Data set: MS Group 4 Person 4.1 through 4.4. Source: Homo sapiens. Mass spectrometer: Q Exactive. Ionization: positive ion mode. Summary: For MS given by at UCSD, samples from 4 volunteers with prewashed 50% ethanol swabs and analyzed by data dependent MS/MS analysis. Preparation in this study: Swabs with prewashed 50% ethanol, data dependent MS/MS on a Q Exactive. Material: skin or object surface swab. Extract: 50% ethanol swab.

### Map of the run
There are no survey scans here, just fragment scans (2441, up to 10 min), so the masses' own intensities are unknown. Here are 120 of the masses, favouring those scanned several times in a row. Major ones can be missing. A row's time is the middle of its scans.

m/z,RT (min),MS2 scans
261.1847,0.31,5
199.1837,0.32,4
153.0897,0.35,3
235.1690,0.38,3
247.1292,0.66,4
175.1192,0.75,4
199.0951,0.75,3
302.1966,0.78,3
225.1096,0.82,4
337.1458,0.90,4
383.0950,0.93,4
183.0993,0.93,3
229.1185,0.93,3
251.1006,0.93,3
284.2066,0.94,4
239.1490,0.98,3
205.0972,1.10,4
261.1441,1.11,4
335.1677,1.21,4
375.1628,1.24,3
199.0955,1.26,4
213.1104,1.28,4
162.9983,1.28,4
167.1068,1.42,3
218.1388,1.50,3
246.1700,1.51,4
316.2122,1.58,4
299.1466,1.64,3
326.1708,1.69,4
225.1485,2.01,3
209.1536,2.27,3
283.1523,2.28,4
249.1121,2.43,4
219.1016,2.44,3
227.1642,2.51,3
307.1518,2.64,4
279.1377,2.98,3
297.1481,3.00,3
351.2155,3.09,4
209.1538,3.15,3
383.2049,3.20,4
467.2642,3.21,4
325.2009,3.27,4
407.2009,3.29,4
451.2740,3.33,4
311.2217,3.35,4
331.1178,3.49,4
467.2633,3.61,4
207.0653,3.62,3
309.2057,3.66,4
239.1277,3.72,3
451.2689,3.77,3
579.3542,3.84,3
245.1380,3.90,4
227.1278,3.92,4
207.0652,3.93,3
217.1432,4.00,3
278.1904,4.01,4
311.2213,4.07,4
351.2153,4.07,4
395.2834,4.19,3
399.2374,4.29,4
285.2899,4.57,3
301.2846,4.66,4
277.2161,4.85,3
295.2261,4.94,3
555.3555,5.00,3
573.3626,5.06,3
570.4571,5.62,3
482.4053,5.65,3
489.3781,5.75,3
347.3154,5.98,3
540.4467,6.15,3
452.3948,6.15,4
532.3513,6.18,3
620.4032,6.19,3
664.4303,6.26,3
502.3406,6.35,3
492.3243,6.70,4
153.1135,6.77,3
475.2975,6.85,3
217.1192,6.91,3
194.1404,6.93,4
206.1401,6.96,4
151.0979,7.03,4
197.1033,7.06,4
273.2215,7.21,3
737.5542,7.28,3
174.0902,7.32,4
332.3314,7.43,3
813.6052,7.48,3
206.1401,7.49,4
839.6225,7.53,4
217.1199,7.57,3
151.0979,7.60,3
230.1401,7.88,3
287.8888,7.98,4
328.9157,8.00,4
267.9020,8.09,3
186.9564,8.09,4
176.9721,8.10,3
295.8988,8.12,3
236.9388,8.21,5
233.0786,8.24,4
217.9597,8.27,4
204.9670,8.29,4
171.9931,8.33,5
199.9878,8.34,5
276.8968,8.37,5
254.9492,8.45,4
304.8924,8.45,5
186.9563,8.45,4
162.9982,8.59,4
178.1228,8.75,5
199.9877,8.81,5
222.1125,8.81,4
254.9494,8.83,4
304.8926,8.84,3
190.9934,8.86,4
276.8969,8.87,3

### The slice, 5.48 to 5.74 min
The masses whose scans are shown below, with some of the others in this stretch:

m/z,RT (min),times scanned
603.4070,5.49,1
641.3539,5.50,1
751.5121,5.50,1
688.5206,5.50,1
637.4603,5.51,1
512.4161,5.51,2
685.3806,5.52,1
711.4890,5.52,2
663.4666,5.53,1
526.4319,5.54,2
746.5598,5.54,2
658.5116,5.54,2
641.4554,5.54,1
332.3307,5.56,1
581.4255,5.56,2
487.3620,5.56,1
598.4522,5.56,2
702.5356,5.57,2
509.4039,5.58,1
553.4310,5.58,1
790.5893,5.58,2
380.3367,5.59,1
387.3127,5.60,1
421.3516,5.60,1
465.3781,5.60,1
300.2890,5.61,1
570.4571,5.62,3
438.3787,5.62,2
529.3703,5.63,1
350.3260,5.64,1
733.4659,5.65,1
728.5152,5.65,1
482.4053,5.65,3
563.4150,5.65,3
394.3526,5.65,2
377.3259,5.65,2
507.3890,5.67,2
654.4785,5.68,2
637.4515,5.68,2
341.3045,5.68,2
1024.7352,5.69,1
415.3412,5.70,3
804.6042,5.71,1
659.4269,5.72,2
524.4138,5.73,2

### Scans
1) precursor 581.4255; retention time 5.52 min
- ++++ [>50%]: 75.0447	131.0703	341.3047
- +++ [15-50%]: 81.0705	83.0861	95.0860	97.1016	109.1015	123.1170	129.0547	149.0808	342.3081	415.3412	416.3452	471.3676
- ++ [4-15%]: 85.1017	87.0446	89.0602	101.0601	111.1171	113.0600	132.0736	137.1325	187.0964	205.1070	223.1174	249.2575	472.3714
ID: Best ion formula, uncertain: C30H61O10+. This scan alone may not settle the call. Confidence 0.71.
Structure candidates for C30H60O10 [M+H]+, most likely first:
- CCCCCCCCCCCCCC(=O)OCCOCCOCCOCCOCCOCCOCCOCCO, p=41%
- other, p=59%
Annotated peaks:
- 75.0447 = C3H7O2+
- 81.0705 = C6H9+
- 83.0861 = C6H11+
- 85.1017 = C6H13+
- 87.0446 = C4H7O2+
- 89.0602 = C4H9O2+
- 95.0860 = C7H11+
- 97.1016 = C7H13+
- 101.0601 = C5H9O2+
- 109.1015 = C8H13+
- 111.1171 = C8H15+
- 113.0600 = C6H9O2+
- 123.1170 = C9H15+
- 129.0547 = C6H9O3+
- 131.0703 = C6H11O3+
- 137.1325 = C10H17+
- 149.0808 = C6H13O4+
- 187.0964 = C9H15O4+
- 205.1070 = C9H17O5+
- 223.1174 = C9H19O6+
- 249.2575 = C18H33+
- 341.3047 = C21H41O3+
- 415.3412 = C24H47O5+ loss of C6H14O5
- 471.3676 = C27H51O6+

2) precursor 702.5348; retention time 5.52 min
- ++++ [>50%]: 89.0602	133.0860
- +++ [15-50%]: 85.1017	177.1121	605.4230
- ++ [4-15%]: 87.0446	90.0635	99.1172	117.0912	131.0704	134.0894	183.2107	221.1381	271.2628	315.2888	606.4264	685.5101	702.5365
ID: Likely formula C35H72O12 ([M+NH4]+, ion C35H76NO12+). Confidence 0.91. Class: Organooxygen compounds.
Annotated peaks:
- 85.1017 = C6H13+
- 87.0446 = C4H7O2+
- 89.0602 = C4H9O2+
- 99.1172 = C7H15+
- 117.0912 = C6H13O2+
- 131.0704 = C6H11O3+
- 133.0860 = C6H13O3+
- 177.1121 = C8H17O4+
- 183.2107 = C13H27+
- 221.1381 = C10H21O5+
- 271.2628 = C17H35O2+
- 315.2888 = C19H39O3+
- 685.5101 = C35H73O12+ loss of NH3
- 702.5365 = C35H76NO12+ precursor

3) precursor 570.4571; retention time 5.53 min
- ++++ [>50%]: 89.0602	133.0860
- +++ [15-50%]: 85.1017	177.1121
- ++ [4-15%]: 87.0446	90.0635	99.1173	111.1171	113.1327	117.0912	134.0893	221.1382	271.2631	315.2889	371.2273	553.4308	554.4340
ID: Level 3: related to the [M+NH4]+ ion of Polidocanol, CCCCCCCCCCCCOCCOCCOCCOCCOCCOCCOCCOCCOCCO, with -CH2O (-30.0106 Da). Ion C29H64NO9+, neutral C29H60O9. The scaffold is a hypothesis.
Annotated peaks:
- 85.1017 = C6H13+
- 87.0446 = C4H7O2+
- 89.0602 = C4H9O2+
- 99.1173 = C7H15+
- 111.1171 = C8H15+
- 113.1327 = C8H17+
- 117.0912 = C6H13O2+
- 133.0860 = C6H13O3+
- 177.1121 = C8H17O4+
- 221.1382 = C10H21O5+
- 271.2631 = C17H35O2+
- 371.2273 = C16H35O9+ loss of C13H29N
- 553.4308 = C29H61O9+ loss of NH3

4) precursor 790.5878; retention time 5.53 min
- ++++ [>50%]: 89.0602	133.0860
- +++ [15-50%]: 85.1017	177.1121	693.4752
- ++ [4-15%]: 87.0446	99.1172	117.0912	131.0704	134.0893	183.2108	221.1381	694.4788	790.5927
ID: [M+NH4]+ of C39H80O14; a weak lead is CCCCCCCCCCCCCOCCOCCOCCOCCOCCOCCOCCOCCOCCOCCOCCOCCOCCO or something close to it. Confidence 0.52. Class: Organooxygen compounds.
Structure candidates for C39H80O14 [M+NH4]+, most likely first:
- CCCCCCCCCCCCCOCCOCCOCCOCCOCCOCCOCCOCCOCCOCCOCCOCCOCCO, p=34%
- CC(C)CCCCCCCCCCOCCOCCOCCOCCOCCOCCOCCOCCOCCOCCOCCOCCOCCO, p=5%
- other, p=61%
Annotated peaks:
- 85.1017 = C6H13+
- 87.0446 = C4H7O2+
- 89.0602 = C4H9O2+
- 99.1172 = C7H15+
- 117.0912 = C6H13O2+
- 131.0704 = C6H11O3+
- 133.0860 = C6H13O3+
- 177.1121 = C8H17O4+
- 183.2108 = C13H27+
- 221.1381 = C10H21O5+
- 790.5927 = C39H84NO14+ precursor

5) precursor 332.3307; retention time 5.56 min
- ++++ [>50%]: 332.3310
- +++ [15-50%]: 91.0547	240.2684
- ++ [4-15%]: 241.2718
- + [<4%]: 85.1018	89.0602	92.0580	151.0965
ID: Likely Benzyl-dimethyl-tetradecylammonium, CCCCCCCCCCCCCC[N+](C)(C)Cc1ccccc1 or a close isomer (C23H42N, [M]+). Confidence 0.79. Class: Benzene and substituted derivatives.
Annotated peaks:
- 85.1018 = C6H13+
- 91.0547 = C7H7+
- 240.2684 = C16H34N+ loss of C7H8
- 332.3310 = C23H42N+ precursor

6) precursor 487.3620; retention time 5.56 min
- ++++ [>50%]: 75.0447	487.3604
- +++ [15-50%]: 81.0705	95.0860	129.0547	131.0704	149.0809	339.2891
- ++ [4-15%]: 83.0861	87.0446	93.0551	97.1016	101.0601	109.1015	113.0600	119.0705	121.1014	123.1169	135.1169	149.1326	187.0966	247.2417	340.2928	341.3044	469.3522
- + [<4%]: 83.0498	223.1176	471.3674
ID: Best ion formula, uncertain: C25H52NaO7+. This ion alone may not settle the call. Confidence 0.54.
Annotated peaks:
- 75.0447 = C3H7O2+
- 81.0705 = C6H9+
- 83.0498 = C5H7O+
- 83.0861 = C6H11+
- 87.0446 = C4H7O2+
- 93.0551 = C3H9O3+
- 95.0860 = C7H11+
- 97.1016 = C7H13+
- 101.0601 = C5H9O2+
- 109.1015 = C8H13+
- 113.0600 = C6H9O2+
- 119.0705 = C5H11O3+
- 121.1014 = C9H13+
- 123.1169 = C9H15+
- 129.0547 = C6H9O3+
- 131.0704 = C6H11O3+
- 135.1169 = C10H15+
- 149.0809 = C6H13O4+
- 149.1326 = C11H17+
- 187.0966 = C9H15O4+
- 223.1176 = C9H19O6+
- 247.2417 = C18H31+
- 339.2891 = C19H40NaO3+ loss of C6H12O4
- 341.3044 = C21H41O3+
- 469.3522 = C25H50NaO6+ loss of H2O
- 487.3604 = C25H52NaO7+ precursor

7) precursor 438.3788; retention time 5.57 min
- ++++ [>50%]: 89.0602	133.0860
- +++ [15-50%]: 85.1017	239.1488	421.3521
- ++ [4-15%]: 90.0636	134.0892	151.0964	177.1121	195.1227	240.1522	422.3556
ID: Likely formula C23H48O6 ([M+NH4]+, ion C23H52NO6+). Confidence 0.99.
Annotated peaks:
- 85.1017 = C6H13+
- 151.0964 = C6H15O4+
- 195.1227 = C8H19O5+
- 239.1488 = C10H23O6+ loss of C13H29N
- 421.3521 = C23H49O6+ loss of NH3

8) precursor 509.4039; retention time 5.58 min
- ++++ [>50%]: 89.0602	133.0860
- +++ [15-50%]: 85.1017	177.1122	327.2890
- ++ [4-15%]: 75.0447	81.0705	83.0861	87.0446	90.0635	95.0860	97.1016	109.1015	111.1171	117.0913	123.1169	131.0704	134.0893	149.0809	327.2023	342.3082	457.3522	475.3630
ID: Likely formula C27H56O8 ([M+H]+, ion C27H57O8+). Confidence 0.96. Class: Organooxygen compounds.
Structure candidates for C27H56O8 [M+H]+, most likely first:
- CCCCCCCCCCCCCOCCOCCOCCOCCOCCOCCOCCO, p=13%
- CC(C)CCCCCCCCCCOCCOCCOCCOCCOCCOCCOCCO, p=9%
- other, p=78%
Annotated peaks:
- 75.0447 = C3H7O2+
- 81.0705 = C6H9+
- 83.0861 = C6H11+
- 85.1017 = C6H13+
- 87.0446 = C4H7O2+
- 95.0860 = C7H11+
- 97.1016 = C7H13+
- 109.1015 = C8H13+
- 111.1171 = C8H15+
- 117.0913 = C6H13O2+
- 123.1169 = C9H15+
- 131.0704 = C6H11O3+
- 149.0809 = C6H13O4+
- 327.2023 = C14H31O8+ loss of C13H26
- 457.3522 = C26H49O6+
- 475.3630 = C26H51O7+

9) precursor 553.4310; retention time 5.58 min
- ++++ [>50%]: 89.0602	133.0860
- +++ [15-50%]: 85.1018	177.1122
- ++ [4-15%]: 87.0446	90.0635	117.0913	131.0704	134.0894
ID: Appears at about the same time as scan 3, and together they fit one molecule, C29H60O9, as [M+NH4]+ there and [M+H]+ here. The ion is then C29H61O9+.
Structure candidates for C29H60O9 [M+H]+, most likely first:
- CCCCCCCCCCCCCOCCOCCOCCOCCOCCOCCOCCOCCO, p=36%
- CC(C)CCCCCCCCCCOCCOCCOCCOCCOCCOCCOCCOCCO, p=5%
- other, p=59%
Annotated peaks:
- 85.1018 = C6H13+
- 87.0446 = C4H7O2+
- 89.0602 = C4H9O2+
- 117.0913 = C6H13O2+
- 131.0704 = C6H11O3+
- 133.0860 = C6H13O3+
- 177.1122 = C8H17O4+

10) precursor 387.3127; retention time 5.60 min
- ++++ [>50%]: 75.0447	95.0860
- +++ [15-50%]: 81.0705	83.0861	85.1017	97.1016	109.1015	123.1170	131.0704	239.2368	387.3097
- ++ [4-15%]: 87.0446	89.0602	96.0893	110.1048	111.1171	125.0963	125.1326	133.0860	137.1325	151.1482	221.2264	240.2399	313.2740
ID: Likely formula C22H42O5 ([M+H]+, ion C22H43O5+). Confidence 0.72.
Structure candidates for C22H44O6 [M+H-H2O]+, most likely first:
- [3-(2,3-dihydroxypropoxy)-2-hydroxypropyl] hexadecanoate, CCCCCCCCCCCCCCCC(=O)OCC(O)COCC(O)CO, p=5%
- other, p=95%
Annotated peaks:
- 75.0447 = C3H7O2+
- 81.0705 = C6H9+
- 83.0861 = C6H11+
- 85.1017 = C6H13+
- 87.0446 = C4H7O2+
- 95.0860 = C7H11+
- 97.1016 = C7H13+
- 109.1015 = C8H13+
- 111.1171 = C8H15+
- 123.1170 = C9H15+
- 125.0963 = C8H13O+
- 125.1326 = C9H17+
- 131.0704 = C6H11O3+
- 137.1325 = C10H17+
- 151.1482 = C11H19+
- 221.2264 = C16H29+ loss of C6H14O5
- 239.2368 = C16H31O+ loss of C6H12O4
- 313.2740 = C19H37O3+ loss of C3H6O2
- 387.3097 = C22H43O5+ precursor

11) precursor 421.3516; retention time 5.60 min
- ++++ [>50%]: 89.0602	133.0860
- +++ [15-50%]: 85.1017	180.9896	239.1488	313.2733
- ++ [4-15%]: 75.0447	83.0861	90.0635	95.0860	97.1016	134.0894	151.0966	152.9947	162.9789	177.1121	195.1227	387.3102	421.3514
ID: Comes out with scan 7, and the two masses fit one molecule, C23H48O6, as [M+NH4]+ there and [M+H]+ here. That would make the ion C23H49O6+.
Annotated peaks:
- 75.0447 = C3H7O2+
- 83.0861 = C6H11+
- 85.1017 = C6H13+
- 95.0860 = C7H11+
- 97.1016 = C7H13+
- 151.0966 = C6H15O4+
- 195.1227 = C8H19O5+
- 239.1488 = C10H23O6+ loss of C13H26
- 387.3102 = C22H43O5+
- 421.3514 = C23H49O6+ precursor

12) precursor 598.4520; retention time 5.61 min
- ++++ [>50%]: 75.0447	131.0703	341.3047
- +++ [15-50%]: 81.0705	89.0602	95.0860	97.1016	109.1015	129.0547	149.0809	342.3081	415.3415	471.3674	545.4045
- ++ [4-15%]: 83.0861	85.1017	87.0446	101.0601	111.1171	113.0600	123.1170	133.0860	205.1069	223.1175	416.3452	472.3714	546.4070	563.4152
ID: The ion is C30H64NO10+. Confidence 1.00. Class: Glycerolipids.
Annotated peaks:
- 75.0447 = C3H7O2+
- 81.0705 = C6H9+
- 83.0861 = C6H11+
- 85.1017 = C6H13+
- 87.0446 = C4H7O2+
- 89.0602 = C4H9O2+
- 95.0860 = C7H11+
- 97.1016 = C7H13+
- 101.0601 = C5H9O2+
- 109.1015 = C8H13+
- 111.1171 = C8H15+
- 113.0600 = C6H9O2+
- 123.1170 = C9H15+
- 129.0547 = C6H9O3+
- 131.0703 = C6H11O3+
- 133.0860 = C6H13O3+
- 149.0809 = C6H13O4+
- 205.1069 = C9H17O5+
- 223.1175 = C9H19O6+
- 471.3674 = C27H51O6+
- 545.4045 = C30H57O8+ loss of 2 H2O + NH3
- 563.4152 = C30H59O9+ loss of H2O + NH3

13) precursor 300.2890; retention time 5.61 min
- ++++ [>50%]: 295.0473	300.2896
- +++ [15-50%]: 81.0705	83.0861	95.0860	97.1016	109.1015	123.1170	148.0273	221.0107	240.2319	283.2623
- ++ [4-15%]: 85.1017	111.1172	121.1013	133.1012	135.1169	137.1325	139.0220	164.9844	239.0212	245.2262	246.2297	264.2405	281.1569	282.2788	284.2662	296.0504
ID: The ion is C18H38NO2+. Confidence 1.00.
Annotated peaks:
- 81.0705 = C6H9+
- 83.0861 = C6H11+
- 85.1017 = C6H13+
- 95.0860 = C7H11+
- 97.1016 = C7H13+
- 109.1015 = C8H13+
- 111.1172 = C8H15+ loss of C10H23NO2
- 121.1013 = C9H13+
- 123.1170 = C9H15+
- 133.1012 = C10H13+
- 135.1169 = C10H15+
- 137.1325 = C10H17+
- 240.2319 = C15H30NO+ loss of C3H8O
- 282.2788 = C18H36NO+ loss of H2O
- 283.2623 = C18H35O2+ loss of NH3
- 300.2896 = C18H38NO2+ precursor

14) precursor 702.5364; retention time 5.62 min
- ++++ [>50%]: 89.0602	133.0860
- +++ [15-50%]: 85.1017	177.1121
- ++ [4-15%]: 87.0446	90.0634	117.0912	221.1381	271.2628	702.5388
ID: Likely formula C35H72O12 ([M+NH4]+, ion C35H76NO12+). Confidence 0.92. Class: Organooxygen compounds.
Annotated peaks:
- 85.1017 = C6H13+
- 87.0446 = C4H7O2+
- 89.0602 = C4H9O2+
- 117.0912 = C6H13O2+
- 133.0860 = C6H13O3+
- 177.1121 = C8H17O4+
- 221.1381 = C10H21O5+
- 271.2628 = C17H35O2+
- 702.5388 = C35H76NO12+ precursor

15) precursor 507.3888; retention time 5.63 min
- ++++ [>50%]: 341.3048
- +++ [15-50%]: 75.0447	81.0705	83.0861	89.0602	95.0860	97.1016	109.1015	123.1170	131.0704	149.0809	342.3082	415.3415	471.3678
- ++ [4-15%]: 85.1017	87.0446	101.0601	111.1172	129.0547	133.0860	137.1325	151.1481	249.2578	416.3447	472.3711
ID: [M+H]+ of C27H54O8; a weak lead is CCCCCCCCCCCCCCCCCC(=O)OCC(O)COCC(O)COCC(O)CO or something close to it. Confidence 0.51. Class: Glycerolipids.
Structure candidates for C27H54O8 [M+H]+, most likely first:
- CCCCCCCCCCCCCCCCCC(=O)OCC(O)COCC(O)COCC(O)CO, p=27%
- CC(C)CCCCCCCCCCCCCCC(=O)OCC(O)COCC(O)COCC(O)CO, p=13%
- 1,3-bis(2,3-dihydroxypropoxy)propan-2-yl octadecanoate, CCCCCCCCCCCCCCCCCC(=O)OC(COCC(O)CO)COCC(O)CO, p=5%
- other, p=55%
Annotated peaks:
- 75.0447 = C3H7O2+
- 81.0705 = C6H9+
- 83.0861 = C6H11+
- 85.1017 = C6H13+
- 87.0446 = C4H7O2+
- 95.0860 = C7H11+
- 97.1016 = C7H13+
- 101.0601 = C5H9O2+
- 109.1015 = C8H13+
- 111.1172 = C8H15+
- 123.1170 = C9H15+
- 129.0547 = C6H9O3+
- 131.0704 = C6H11O3+
- 137.1325 = C10H17+
- 149.0809 = C6H13O4+
- 151.1481 = C11H19+
- 249.2578 = C18H33+
- 341.3048 = C21H41O3+ loss of C6H14O5
- 415.3415 = C24H47O5+ loss of C3H8O3
- 471.3678 = C27H51O6+ loss of 2 H2O

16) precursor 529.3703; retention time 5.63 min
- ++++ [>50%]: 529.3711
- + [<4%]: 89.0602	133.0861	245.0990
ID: Comes out with scan 15, and the two masses fit one molecule, C27H54O8, as [M+H]+ there and [M+Na]+ here. [M+Na]+ of C27H54O8; a weak lead is CCCCCCCCCCCCCCCCCC(=O)OCC(O)COCC(O)COCC(O)CO or something close to it. This ion alone may not settle the call. Confidence 0.51.
Annotated peaks:
- 245.0990 = C9H18NaO6+
- 529.3711 = C27H54NaO8+ precursor

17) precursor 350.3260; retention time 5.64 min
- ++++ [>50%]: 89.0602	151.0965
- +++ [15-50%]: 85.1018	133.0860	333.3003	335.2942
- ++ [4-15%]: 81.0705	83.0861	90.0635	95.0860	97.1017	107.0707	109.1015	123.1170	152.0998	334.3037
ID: [M+NH4]+ of C19H40O4; a weak lead is 2-[2-(2-tridecoxyethoxy)ethoxy]ethanol, CCCCCCCCCCCCCOCCOCCOCCO or something close to it. Confidence 0.56. Class: Organooxygen compounds.
Annotated peaks:
- 81.0705 = C6H9+
- 83.0861 = C6H11+
- 85.1018 = C6H13+
- 95.0860 = C7H11+
- 97.1017 = C7H13+
- 107.0707 = C4H11O3+
- 109.1015 = C8H13+
- 123.1170 = C9H15+
- 151.0965 = C6H15O4+ loss of C13H29N
- 333.3003 = C19H41O4+ loss of NH3

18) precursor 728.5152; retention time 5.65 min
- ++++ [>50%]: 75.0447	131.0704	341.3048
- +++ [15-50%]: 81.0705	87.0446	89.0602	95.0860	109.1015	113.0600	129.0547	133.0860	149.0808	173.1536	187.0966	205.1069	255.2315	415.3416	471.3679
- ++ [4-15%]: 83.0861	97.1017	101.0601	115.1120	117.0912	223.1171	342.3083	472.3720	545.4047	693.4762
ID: Best ion formula, uncertain: C36H74NO13+. This spectrum alone may not be enough to confirm it. Confidence 0.65.
Structure candidates for C36H70O13 [M+NH4]+, most likely first:
- CCCCCCCCCC(=O)OCCOCCOCCOCCOCCOCCOCCOCCOCCOCCOC(=O)CCCCC, p=9%
- CCCCC(CC)C(=O)OCCOCCOCCOCCOCCOCCOCCOCCOCCOCCOC(=O)C(CC)CCCC, p=6%
- CCCCCCCC(=O)OCCOCCOCCOCCOCCOCCOCCOCCOCCOCCOC(=O)C(CC)CCCC, p=3%
- other, p=82%
Annotated peaks:
- 75.0447 = C3H7O2+
- 81.0705 = C6H9+
- 83.0861 = C6H11+
- 87.0446 = C4H7O2+
- 89.0602 = C4H9O2+
- 95.0860 = C7H11+
- 97.1017 = C7H13+
- 101.0601 = C5H9O2+
- 109.1015 = C8H13+
- 113.0600 = C6H9O2+
- 115.1120 = C7H15O+
- 117.0912 = C6H13O2+
- 129.0547 = C6H9O3+
- 131.0704 = C6H11O3+
- 133.0860 = C6H13O3+
- 149.0808 = C6H13O4+
- 173.1536 = C10H21O2+
- 187.0966 = C9H15O4+
- 205.1069 = C9H17O5+
- 223.1171 = C9H19O6+
- 255.2315 = C16H31O2+
- 341.3048 = C21H41O3+
- 415.3416 = C24H47O5+
- 693.4762 = C36H69O12+ loss of H2O + NH3

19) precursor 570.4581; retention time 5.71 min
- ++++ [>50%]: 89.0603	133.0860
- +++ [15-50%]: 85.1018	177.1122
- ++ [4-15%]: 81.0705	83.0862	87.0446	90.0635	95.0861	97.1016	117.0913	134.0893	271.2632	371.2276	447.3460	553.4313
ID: Level 3: related to the [M+NH4]+ ion of Polidocanol, CCCCCCCCCCCCOCCOCCOCCOCCOCCOCCOCCOCCOCCO, with -CH2O (-30.0106 Da). That gives C29H60O9 ([M+NH4]+). The formula is firmer than the structure.
Annotated peaks:
- 83.0862 = C6H11+
- 85.1018 = C6H13+
- 87.0446 = C4H7O2+
- 89.0603 = C4H9O2+
- 97.1016 = C7H13+
- 117.0913 = C6H13O2+
- 133.0860 = C6H13O3+
- 177.1122 = C8H17O4+
- 271.2632 = C17H35O2+
- 371.2276 = C16H35O9+ loss of C13H29N
- 553.4313 = C29H61O9+ loss of NH3

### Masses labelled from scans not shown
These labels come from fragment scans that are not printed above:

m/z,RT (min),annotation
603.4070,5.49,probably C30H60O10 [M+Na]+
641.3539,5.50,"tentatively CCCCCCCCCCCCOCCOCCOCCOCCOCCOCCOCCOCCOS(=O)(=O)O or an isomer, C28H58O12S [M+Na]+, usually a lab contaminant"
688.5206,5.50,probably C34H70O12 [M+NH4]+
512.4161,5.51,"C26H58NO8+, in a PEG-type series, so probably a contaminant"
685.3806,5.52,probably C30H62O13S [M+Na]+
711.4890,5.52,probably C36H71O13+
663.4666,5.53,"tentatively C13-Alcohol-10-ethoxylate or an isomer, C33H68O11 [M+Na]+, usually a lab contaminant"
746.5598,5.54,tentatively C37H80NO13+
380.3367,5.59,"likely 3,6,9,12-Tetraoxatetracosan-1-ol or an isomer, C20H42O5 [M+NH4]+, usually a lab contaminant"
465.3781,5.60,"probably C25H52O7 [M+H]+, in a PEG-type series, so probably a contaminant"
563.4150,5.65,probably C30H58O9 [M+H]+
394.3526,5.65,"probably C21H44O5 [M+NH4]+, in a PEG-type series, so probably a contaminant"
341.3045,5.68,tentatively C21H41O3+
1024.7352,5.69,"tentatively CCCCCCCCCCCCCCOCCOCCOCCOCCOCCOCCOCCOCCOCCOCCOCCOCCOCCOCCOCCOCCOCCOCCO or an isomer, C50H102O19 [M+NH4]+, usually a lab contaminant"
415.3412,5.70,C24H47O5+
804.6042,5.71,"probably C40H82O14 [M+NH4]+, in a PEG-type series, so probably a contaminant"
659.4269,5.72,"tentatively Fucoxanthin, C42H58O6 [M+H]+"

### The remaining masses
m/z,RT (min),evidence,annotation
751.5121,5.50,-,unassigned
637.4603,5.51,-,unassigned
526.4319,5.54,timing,"probably [M+NH4]+ of the molecule that gives 509.4039 (C27H56O8), in a PEG-type series, so probably a contaminant"
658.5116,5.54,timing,"probably [M+NH4]+ of the molecule that gives 663.4666 (tentatively C13-Alcohol-10-ethoxylate or an isomer), usually a lab contaminant"
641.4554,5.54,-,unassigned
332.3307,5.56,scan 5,"likely Benzyl-dimethyl-tetradecylammonium or an isomer, C23H42N [M]+, usually a lab contaminant"
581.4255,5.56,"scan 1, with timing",probably [M+H]+ of the molecule that gives 603.4070 (C30H60O10)
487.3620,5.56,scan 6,tentatively C25H52NaO7+
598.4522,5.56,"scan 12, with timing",probably [M+NH4]+ of the molecule that gives 603.4070 (C30H60O10)
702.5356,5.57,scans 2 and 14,probably C35H72O12 [M+NH4]+
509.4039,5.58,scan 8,"probably C27H56O8 [M+H]+, in a PEG-type series, so probably a contaminant"
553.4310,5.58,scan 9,"probably C29H60O9 [M+H]+, in a PEG-type series, so probably a contaminant"
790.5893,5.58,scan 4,"tentatively CCCCCCCCCCCCCOCCOCCOCCOCCOCCOCCOCCOCCOCCOCCOCCOCCOCCO or an isomer, C39H80O14 [M+NH4]+, usually a lab contaminant"
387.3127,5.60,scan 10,probably C22H42O5 [M+H]+
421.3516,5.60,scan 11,"probably C23H48O6 [M+H]+, in a PEG-type series, so probably a contaminant"
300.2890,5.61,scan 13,C18H38NO2+
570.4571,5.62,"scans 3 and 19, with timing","probably [M+NH4]+ of the molecule that gives 553.4310 (C29H60O9), in a PEG-type series, so probably a contaminant"
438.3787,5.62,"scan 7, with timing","probably [M+NH4]+ of the molecule that gives 421.3516 (C23H48O6), in a PEG-type series, so probably a contaminant"
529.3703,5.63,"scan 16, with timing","probably [M+Na]+ of the molecule that gives 507.3890 (tentatively CCCCCCCCCCCCCCCCCC(=O)OCC(O)COCC(O)COCC(O)CO or an isomer), usually a lab contaminant"
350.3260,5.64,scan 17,"tentatively 2-[2-(2-tridecoxyethoxy)ethoxy]ethanol or an isomer, C19H40O4 [M+NH4]+, usually a lab contaminant"
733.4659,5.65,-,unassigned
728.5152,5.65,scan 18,tentatively C36H74NO13+
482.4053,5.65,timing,"probably [M+NH4]+ of the molecule that gives 465.3781 (C25H52O7), in a PEG-type series, so probably a contaminant"
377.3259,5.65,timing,"probably [M+H]+ of the molecule that gives 394.3526 (C21H44O5), in a PEG-type series, so probably a contaminant"
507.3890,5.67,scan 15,"tentatively CCCCCCCCCCCCCCCCCC(=O)OCC(O)COCC(O)COCC(O)CO or an isomer, C27H54O8 [M+H]+, usually a lab contaminant"
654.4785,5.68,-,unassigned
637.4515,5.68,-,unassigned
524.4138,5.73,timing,"probably [M+NH4]+ of the molecule that gives 507.3890 (tentatively CCCCCCCCCCCCCCCCCC(=O)OCC(O)COCC(O)COCC(O)CO or an isomer), usually a lab contaminant"

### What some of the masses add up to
- At 5.49 min, 3 masses probably come from one molecule, C30H60O10: 603.4070 [M+Na]+, 581.4255 [M+H]+ and 598.4522 [M+NH4]+.
- At 5.53 min, 2 masses probably come from one molecule, tentatively C13-Alcohol-10-ethoxylate or an isomer (C33H68O11), usually a lab contaminant: 663.4666 [M+Na]+ and 658.5116 [M+NH4]+.
- At 5.58 min, 2 masses probably come from one molecule, C27H56O8, in a PEG-type series, so probably a contaminant: 509.4039 [M+H]+ and 526.4319 [M+NH4]+.
- At 5.58 min, 2 masses probably come from one molecule, C29H60O9, in a PEG-type series, so probably a contaminant: 553.4310 [M+H]+ and 570.4571 [M+NH4]+.
- At 5.60 min, 2 masses probably come from one molecule, C23H48O6, in a PEG-type series, so probably a contaminant: 421.3516 [M+H]+ and 438.3787 [M+NH4]+.
- At 5.60 min, 2 masses probably come from one molecule, C25H52O7, in a PEG-type series, so probably a contaminant: 465.3781 [M+H]+ and 482.4053 [M+NH4]+.
- At 5.65 min, 2 masses probably come from one molecule, C21H44O5, in a PEG-type series, so probably a contaminant: 394.3526 [M+NH4]+ and 377.3259 [M+H]+.
- At 5.67 min, 3 masses probably come from one molecule, tentatively CCCCCCCCCCCCCCCCCC(=O)OCC(O)COCC(O)COCC(O)CO or an isomer (C27H54O8), usually a lab contaminant: 507.3890 [M+H]+, 529.3703 [M+Na]+ and 524.4138 [M+NH4]+.